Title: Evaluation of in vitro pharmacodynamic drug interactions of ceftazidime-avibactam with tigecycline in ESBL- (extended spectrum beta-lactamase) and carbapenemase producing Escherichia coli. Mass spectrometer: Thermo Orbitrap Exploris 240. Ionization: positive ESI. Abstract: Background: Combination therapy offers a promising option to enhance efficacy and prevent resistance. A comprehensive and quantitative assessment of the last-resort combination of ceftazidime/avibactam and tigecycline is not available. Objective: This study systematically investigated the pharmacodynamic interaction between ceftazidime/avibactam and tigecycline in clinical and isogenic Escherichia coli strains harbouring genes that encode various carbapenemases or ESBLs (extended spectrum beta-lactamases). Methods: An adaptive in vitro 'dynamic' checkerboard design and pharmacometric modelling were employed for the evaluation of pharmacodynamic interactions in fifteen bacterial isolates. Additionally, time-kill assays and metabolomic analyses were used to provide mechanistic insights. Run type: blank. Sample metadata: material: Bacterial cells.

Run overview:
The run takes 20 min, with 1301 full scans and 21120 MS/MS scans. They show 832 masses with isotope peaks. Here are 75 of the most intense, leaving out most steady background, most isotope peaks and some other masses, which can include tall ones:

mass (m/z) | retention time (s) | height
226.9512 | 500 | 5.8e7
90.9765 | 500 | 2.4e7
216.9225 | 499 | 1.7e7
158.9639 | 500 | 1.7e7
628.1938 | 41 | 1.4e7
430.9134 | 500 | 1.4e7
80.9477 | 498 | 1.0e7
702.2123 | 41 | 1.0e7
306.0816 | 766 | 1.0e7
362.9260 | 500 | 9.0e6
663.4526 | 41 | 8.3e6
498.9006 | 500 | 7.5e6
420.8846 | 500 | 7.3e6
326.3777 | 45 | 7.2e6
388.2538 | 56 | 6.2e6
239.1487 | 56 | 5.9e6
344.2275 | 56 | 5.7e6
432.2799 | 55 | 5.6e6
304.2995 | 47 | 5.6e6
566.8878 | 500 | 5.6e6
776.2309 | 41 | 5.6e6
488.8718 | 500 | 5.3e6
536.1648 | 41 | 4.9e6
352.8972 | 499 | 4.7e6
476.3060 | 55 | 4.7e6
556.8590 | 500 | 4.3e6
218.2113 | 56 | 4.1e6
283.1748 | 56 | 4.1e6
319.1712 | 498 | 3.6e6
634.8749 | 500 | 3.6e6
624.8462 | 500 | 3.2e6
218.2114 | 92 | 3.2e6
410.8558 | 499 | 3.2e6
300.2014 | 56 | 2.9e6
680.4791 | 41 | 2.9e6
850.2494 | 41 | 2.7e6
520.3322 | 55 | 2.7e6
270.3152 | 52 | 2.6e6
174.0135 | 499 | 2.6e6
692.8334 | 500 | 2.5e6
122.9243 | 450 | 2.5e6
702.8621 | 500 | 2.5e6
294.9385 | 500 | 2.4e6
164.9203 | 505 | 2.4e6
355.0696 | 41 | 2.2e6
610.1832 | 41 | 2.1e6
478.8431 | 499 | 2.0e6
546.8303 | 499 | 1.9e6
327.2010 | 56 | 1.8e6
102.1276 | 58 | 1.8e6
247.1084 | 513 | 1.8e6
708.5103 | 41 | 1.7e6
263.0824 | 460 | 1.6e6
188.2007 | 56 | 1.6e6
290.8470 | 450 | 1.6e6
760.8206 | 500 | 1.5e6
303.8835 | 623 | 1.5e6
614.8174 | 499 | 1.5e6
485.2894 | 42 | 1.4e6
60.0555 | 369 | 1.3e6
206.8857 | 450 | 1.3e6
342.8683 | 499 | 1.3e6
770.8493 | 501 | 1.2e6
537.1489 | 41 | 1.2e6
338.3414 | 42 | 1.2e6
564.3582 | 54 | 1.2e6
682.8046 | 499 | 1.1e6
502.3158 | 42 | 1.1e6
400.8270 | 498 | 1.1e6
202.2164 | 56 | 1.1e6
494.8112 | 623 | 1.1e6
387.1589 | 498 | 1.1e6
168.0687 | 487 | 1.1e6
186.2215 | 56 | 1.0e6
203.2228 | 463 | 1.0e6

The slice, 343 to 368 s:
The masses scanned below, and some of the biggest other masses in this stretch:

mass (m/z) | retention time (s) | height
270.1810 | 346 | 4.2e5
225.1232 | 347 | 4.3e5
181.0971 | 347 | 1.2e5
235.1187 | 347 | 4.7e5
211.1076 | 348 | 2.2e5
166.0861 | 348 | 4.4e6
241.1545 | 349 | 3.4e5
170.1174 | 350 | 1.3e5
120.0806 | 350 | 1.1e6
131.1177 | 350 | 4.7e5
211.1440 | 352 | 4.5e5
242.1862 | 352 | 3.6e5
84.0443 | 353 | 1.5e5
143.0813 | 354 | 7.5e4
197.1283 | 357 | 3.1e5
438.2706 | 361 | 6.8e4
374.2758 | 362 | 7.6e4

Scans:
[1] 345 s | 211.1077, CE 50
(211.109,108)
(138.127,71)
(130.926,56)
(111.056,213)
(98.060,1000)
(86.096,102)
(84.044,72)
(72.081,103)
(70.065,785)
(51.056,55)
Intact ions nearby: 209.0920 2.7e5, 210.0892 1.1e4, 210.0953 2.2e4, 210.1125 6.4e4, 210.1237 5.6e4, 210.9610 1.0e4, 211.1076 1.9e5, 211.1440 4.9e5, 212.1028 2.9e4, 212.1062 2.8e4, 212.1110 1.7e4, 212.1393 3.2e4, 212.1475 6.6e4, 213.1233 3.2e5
The ion is C10H15N2O3+. Confidence 0.99.
Peaks:
70.065: C4H8N+ (C6H7NO3 lost)
72.081: C4H10N+ (C6H5NO3 lost)
84.044: C4H6NO+ (C6H9NO2 lost)
86.096: C5H12N+ (C5H3NO3 lost)
98.060: C5H8NO+ (C5H7NO2 lost)
111.056: C5H7N2O+ (C5H8O2 lost)
211.109: C10H15N2O3+ (precursor)
Ranked candidates for C10H14N2O3 [M+H]+:
Cyclic-Pro-hyp, O=C1C2CC(O)CN2C(=O)C2CCCN12 (10%)
other (90%)

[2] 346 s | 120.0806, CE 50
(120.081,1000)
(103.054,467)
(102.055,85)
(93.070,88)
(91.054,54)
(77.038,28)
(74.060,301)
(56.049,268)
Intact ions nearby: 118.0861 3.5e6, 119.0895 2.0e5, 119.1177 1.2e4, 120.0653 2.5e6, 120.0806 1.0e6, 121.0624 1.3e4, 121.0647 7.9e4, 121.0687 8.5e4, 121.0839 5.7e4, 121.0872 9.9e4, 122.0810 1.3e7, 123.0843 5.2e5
The ion is C8H10N+. May be an in-source fragment. Confidence 1.00.
Peaks:
56.049: C3H6N+ (C5H4 lost)
77.038: C6H5+ (C2H5N lost)
91.054: C7H7+ (CH3N lost)
93.070: C7H9+ (HCN lost)
103.054: C8H7+ (NH3 lost)
120.081: C8H10N+ (precursor)

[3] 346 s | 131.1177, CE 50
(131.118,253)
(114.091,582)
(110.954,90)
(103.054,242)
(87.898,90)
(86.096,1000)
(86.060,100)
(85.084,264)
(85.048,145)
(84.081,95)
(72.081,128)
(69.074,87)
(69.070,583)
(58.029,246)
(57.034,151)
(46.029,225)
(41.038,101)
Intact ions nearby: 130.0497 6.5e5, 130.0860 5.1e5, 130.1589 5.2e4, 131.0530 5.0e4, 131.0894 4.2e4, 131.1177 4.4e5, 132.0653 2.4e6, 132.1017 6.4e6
Ion C6H15N2O+, likely [M+H]+ of C6H14N2O; structure open. Confidence 0.97. Likely class: Carboxylic acids and derivatives.
Peaks:
41.038: C3H5+ (C3H10N2O lost)
46.029: CH4NO+ (C5H11N lost)
57.034: C3H5O+ (C3H10N2 lost)
58.029: C2H4NO+ (C4H11N lost)
69.070: C5H9+ (CH6N2O lost)
72.081: C4H10N+ (C2H5NO lost)
84.081: C5H10N+ (CH5NO lost)
86.060: C4H8NO+ (C2H7N lost)
86.096: C5H12N+ (CH3NO lost)
114.091: C6H12NO+ (NH3 lost)
131.118: C6H15N2O+ (precursor)
Ranked candidates for C6H14N2O [M+H]+:
N-(5-aminopentyl)formamide, NCCCCCNC=O (45%)
other (55%)

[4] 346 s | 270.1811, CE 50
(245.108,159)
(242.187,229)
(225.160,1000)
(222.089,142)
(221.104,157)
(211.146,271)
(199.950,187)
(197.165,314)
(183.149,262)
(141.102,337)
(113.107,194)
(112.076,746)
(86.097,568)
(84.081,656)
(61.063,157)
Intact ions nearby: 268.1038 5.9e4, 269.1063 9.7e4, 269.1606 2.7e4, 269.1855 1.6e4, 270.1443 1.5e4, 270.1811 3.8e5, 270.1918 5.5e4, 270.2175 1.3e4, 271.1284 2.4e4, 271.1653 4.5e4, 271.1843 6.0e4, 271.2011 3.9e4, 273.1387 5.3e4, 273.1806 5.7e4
The ion is C13H24N3O3+. Confidence 0.94. Likely class: Carboxylic acids and derivatives.
Peaks:
84.081: C5H10N+ (C8H14N2O3 lost)
86.097: C5H12N+ (C8H12N2O3 lost)
112.076: C6H10NO+ (C7H14N2O2 lost)
113.107: C6H13N2+ (C7H11NO3 lost)
141.102: C7H13N2O+ (C6H11NO2 lost)
183.149: C10H19N2O+ (C3H5NO2 lost)
197.165: C11H21N2O+ (C2H3NO2 lost)
225.160: C12H21N2O2+ (CH3NO lost)
242.187: C12H24N3O2+ (CO lost)

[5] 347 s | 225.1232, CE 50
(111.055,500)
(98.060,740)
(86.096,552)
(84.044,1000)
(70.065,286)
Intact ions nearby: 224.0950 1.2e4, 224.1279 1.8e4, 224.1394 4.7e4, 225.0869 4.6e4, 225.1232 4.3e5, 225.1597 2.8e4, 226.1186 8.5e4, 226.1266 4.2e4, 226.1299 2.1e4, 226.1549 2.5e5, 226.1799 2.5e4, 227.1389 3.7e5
The ion is C11H17N2O3+. Confidence 1.00.
Peaks:
70.065: C4H8N+ (C7H9NO3 lost)
84.044: C4H6NO+ (C7H11NO2 lost)
86.096: C5H12N+ (C6H5NO3 lost)
98.060: C5H8NO+ (C6H9NO2 lost)
111.055: C5H7N2O+ (C6H10O2 lost)
Ranked candidates:
CC(C)CC1NC(=O)C2CC(=O)CN2C1=O as [M+H]+ (in silico) (4%)
CC(C)CC1NC(=O)C(CCC(=O)O)NC1=O as [M+H-H2O]+ (3%)
Pyroglutamylleucine, CC(C)CC(NC(=O)C1CCC(=O)N1)C(=O)O as [M+H-H2O]+ (3%)
other (90%)

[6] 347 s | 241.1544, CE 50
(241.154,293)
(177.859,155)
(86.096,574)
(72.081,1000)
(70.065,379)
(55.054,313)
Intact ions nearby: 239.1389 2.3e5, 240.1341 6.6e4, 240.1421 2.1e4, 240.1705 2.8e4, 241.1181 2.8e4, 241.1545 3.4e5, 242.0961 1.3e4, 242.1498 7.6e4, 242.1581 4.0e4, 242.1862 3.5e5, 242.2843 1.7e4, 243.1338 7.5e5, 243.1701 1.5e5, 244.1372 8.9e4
The ion is C12H21N2O3+. Confidence 1.00.
Peaks:
55.054: C4H7+ (C8H14N2O3 lost)
70.065: C4H8N+ (C8H13NO3 lost)
72.081: C4H10N+ (C8H11NO3 lost)
86.096: C5H12N+ (C7H9NO3 lost)
241.154: C12H21N2O3+ (precursor)

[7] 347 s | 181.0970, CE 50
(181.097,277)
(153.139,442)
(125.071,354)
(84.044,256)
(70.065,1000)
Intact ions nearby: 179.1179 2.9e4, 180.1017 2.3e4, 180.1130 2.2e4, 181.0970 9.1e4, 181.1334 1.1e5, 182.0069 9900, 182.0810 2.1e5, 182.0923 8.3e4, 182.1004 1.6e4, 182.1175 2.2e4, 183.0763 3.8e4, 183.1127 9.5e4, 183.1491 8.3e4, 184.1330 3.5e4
The ion is C9H13N2O2+. Confidence 1.00.
Peaks:
70.065: C4H8N+ (C5H5NO2 lost)
84.044: C4H6NO+ (C5H7NO lost)
125.071: C6H9N2O+ (C3H4O lost)
181.097: C9H13N2O2+ (precursor)
Ranked candidates:
CC=C1NC(=O)C2CCCN2C1=O as [M+H]+ (7%)
O=C(O)CCC1NC(=O)C2CCCN12 as [M+H-H2O]+ (in silico) (3%)
other (90%)

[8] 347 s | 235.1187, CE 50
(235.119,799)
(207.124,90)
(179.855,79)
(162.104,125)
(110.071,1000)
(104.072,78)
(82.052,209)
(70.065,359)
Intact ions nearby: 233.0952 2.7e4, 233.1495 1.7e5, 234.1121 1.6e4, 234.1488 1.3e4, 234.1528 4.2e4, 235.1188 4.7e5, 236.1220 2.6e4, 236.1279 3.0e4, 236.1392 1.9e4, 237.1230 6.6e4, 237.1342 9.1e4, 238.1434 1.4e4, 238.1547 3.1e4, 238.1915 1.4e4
Cyclo(his-pro), C11H14N4O2, [M+H]+, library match (level 2). SMILES O=C1NC(Cc2cnc[nH]2)C(=O)N2CCCC12. (Carboxylic acids and derivatives).
Peaks:
70.065: C4H8N+ (C7H7N3O2 lost)
110.071: C5H8N3+ (C6H7NO2 lost)
207.124: C10H15N4O+ (CO lost)
235.119: C11H15N4O2+ (precursor)

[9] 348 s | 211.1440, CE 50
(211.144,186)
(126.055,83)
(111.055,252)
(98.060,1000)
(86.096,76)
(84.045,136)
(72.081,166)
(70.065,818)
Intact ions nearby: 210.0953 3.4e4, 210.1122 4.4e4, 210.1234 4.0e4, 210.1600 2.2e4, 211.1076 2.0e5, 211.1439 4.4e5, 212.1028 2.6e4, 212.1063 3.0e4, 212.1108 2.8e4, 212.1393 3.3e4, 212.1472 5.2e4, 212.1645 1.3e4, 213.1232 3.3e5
The ion is C11H19N2O2+. Confidence 1.00. Likely class: Carboxylic acids and derivatives.
Peaks:
70.065: C4H8N+ (C7H11NO2 lost)
72.081: C4H10N+ (C7H9NO2 lost)
84.045: C4H6NO+ (C7H13NO lost)
86.096: C5H12N+ (C6H7NO2 lost)
98.060: C5H8NO+ (C6H11NO lost)
111.055: C5H7N2O+ (C6H12O lost)
126.055: C6H8NO2+ (C5H11N lost)
211.144: C11H19N2O2+ (precursor)

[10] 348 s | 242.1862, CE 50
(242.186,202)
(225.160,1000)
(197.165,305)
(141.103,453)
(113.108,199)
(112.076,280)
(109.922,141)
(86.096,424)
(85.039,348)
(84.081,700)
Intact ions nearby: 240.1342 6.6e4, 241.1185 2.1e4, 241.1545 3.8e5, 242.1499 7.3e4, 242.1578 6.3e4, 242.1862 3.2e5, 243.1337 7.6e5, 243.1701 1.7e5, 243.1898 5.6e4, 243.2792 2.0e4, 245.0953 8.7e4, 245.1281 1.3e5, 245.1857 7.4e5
The ion is C12H24N3O2+. Confidence 0.98.
Peaks:
84.081: C5H10N+ (C7H14N2O2 lost)
85.039: C3H5N2O+ (C9H19NO lost)
86.096: C5H12N+ (C7H12N2O2 lost)
112.076: C6H10NO+ (C6H14N2O lost)
113.108: C6H13N2+ (C6H11NO2 lost)
141.103: C7H13N2O+ (C5H11NO lost)
197.165: C11H21N2O+ (CH3NO lost)
225.160: C12H21N2O2+ (NH3 lost)
242.186: C12H24N3O2+ (precursor)

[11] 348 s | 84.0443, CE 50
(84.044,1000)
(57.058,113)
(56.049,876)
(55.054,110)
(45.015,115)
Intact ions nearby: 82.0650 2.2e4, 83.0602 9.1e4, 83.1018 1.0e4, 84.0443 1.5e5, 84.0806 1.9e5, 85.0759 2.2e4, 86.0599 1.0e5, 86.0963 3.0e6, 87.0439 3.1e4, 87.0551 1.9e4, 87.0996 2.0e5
The ion is C4H6NO+. Confidence 0.97.
Peaks:
56.049: C3H6N+ (CO lost)
84.044: C4H6NO+ (precursor)

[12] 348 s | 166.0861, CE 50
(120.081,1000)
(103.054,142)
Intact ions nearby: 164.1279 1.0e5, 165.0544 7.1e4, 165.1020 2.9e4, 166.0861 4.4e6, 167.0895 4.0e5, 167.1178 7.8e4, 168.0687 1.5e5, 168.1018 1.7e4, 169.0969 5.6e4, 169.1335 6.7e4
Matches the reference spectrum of Phenylalanine. Formula C9H11NO2, ion [M+H]+, structure O=C(O)C(N)Cc1ccccc1. Belongs to Organic acids and derivatives / Carboxylic acids and derivatives.
Peaks:
103.054: C8H7+ (CH5NO2 lost)
120.081: C8H10N+ (CH2O2 lost)

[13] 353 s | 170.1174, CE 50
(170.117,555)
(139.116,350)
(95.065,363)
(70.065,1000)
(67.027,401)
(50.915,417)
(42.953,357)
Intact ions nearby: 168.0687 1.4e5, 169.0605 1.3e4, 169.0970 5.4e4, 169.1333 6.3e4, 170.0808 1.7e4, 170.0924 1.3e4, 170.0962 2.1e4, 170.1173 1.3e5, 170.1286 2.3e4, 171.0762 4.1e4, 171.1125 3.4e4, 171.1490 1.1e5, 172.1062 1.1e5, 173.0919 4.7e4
Tentative composition C9H16NO2+. Much of the strong signal is not assigned to this ion.

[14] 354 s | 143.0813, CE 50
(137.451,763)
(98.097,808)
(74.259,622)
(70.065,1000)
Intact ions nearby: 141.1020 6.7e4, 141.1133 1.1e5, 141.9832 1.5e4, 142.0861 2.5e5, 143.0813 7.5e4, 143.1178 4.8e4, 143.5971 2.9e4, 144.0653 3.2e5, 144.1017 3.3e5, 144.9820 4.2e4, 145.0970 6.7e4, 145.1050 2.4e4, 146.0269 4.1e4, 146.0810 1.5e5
The ion is C6H11N2O2+. Much of the strong signal is not assigned to this ion.

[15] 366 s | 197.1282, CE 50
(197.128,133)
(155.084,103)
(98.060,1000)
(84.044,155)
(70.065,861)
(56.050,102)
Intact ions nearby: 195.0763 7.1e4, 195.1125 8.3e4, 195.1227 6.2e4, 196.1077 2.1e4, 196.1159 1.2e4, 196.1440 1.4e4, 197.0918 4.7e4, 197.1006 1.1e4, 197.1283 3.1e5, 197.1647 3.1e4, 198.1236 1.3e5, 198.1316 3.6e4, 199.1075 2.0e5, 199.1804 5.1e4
The ion is C10H17N2O2+. Confidence 0.99.
Peaks:
56.050: C3H6N+ (C7H11NO2 lost)
70.065: C4H8N+ (C6H9NO2 lost)
84.044: C4H6NO+ (C6H11NO lost)
98.060: C5H8NO+ (C5H9NO lost)
197.128: C10H17N2O2+ (precursor)

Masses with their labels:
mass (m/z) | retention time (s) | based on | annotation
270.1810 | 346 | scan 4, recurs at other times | C13H24N3O3+ (perhaps background, or a peak's tail)
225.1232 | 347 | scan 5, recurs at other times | C11H17N2O3+ (perhaps background, or a peak's tail)
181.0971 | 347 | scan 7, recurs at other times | C9H13N2O2+ (perhaps background, or a peak's tail)
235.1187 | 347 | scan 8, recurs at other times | putatively Cyclo(his-pro), C11H14N4O2 [M+H]+ (perhaps background, or a peak's tail)
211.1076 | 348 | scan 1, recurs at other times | C10H15N2O3+ (perhaps background, or a peak's tail)
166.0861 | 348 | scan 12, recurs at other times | putatively Phenylalanine, C9H11NO2 [M+H]+ (perhaps background, or a peak's tail)
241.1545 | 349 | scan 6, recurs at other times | C12H21N2O3+ (perhaps background, or a peak's tail)
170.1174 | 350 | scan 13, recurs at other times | tentatively C9H16NO2+ (the spectrum may be mixed) (perhaps background, or a peak's tail)
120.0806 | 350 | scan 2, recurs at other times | C8H10N+ (perhaps background, or a peak's tail)
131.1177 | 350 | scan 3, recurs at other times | probably C6H14N2O [M+H]+ (perhaps background, or a peak's tail)
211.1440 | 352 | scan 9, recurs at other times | C11H19N2O2+ (perhaps background, or a peak's tail)
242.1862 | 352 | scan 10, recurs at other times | C12H24N3O2+ (perhaps background, or a peak's tail)
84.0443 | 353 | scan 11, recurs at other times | C4H6NO+ (perhaps background, or a peak's tail)
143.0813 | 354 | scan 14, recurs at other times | probably C6H11N2O2+ (the spectrum may be mixed) (perhaps background, or a peak's tail)
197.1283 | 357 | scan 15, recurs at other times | C10H17N2O2+ (perhaps background, or a peak's tail)
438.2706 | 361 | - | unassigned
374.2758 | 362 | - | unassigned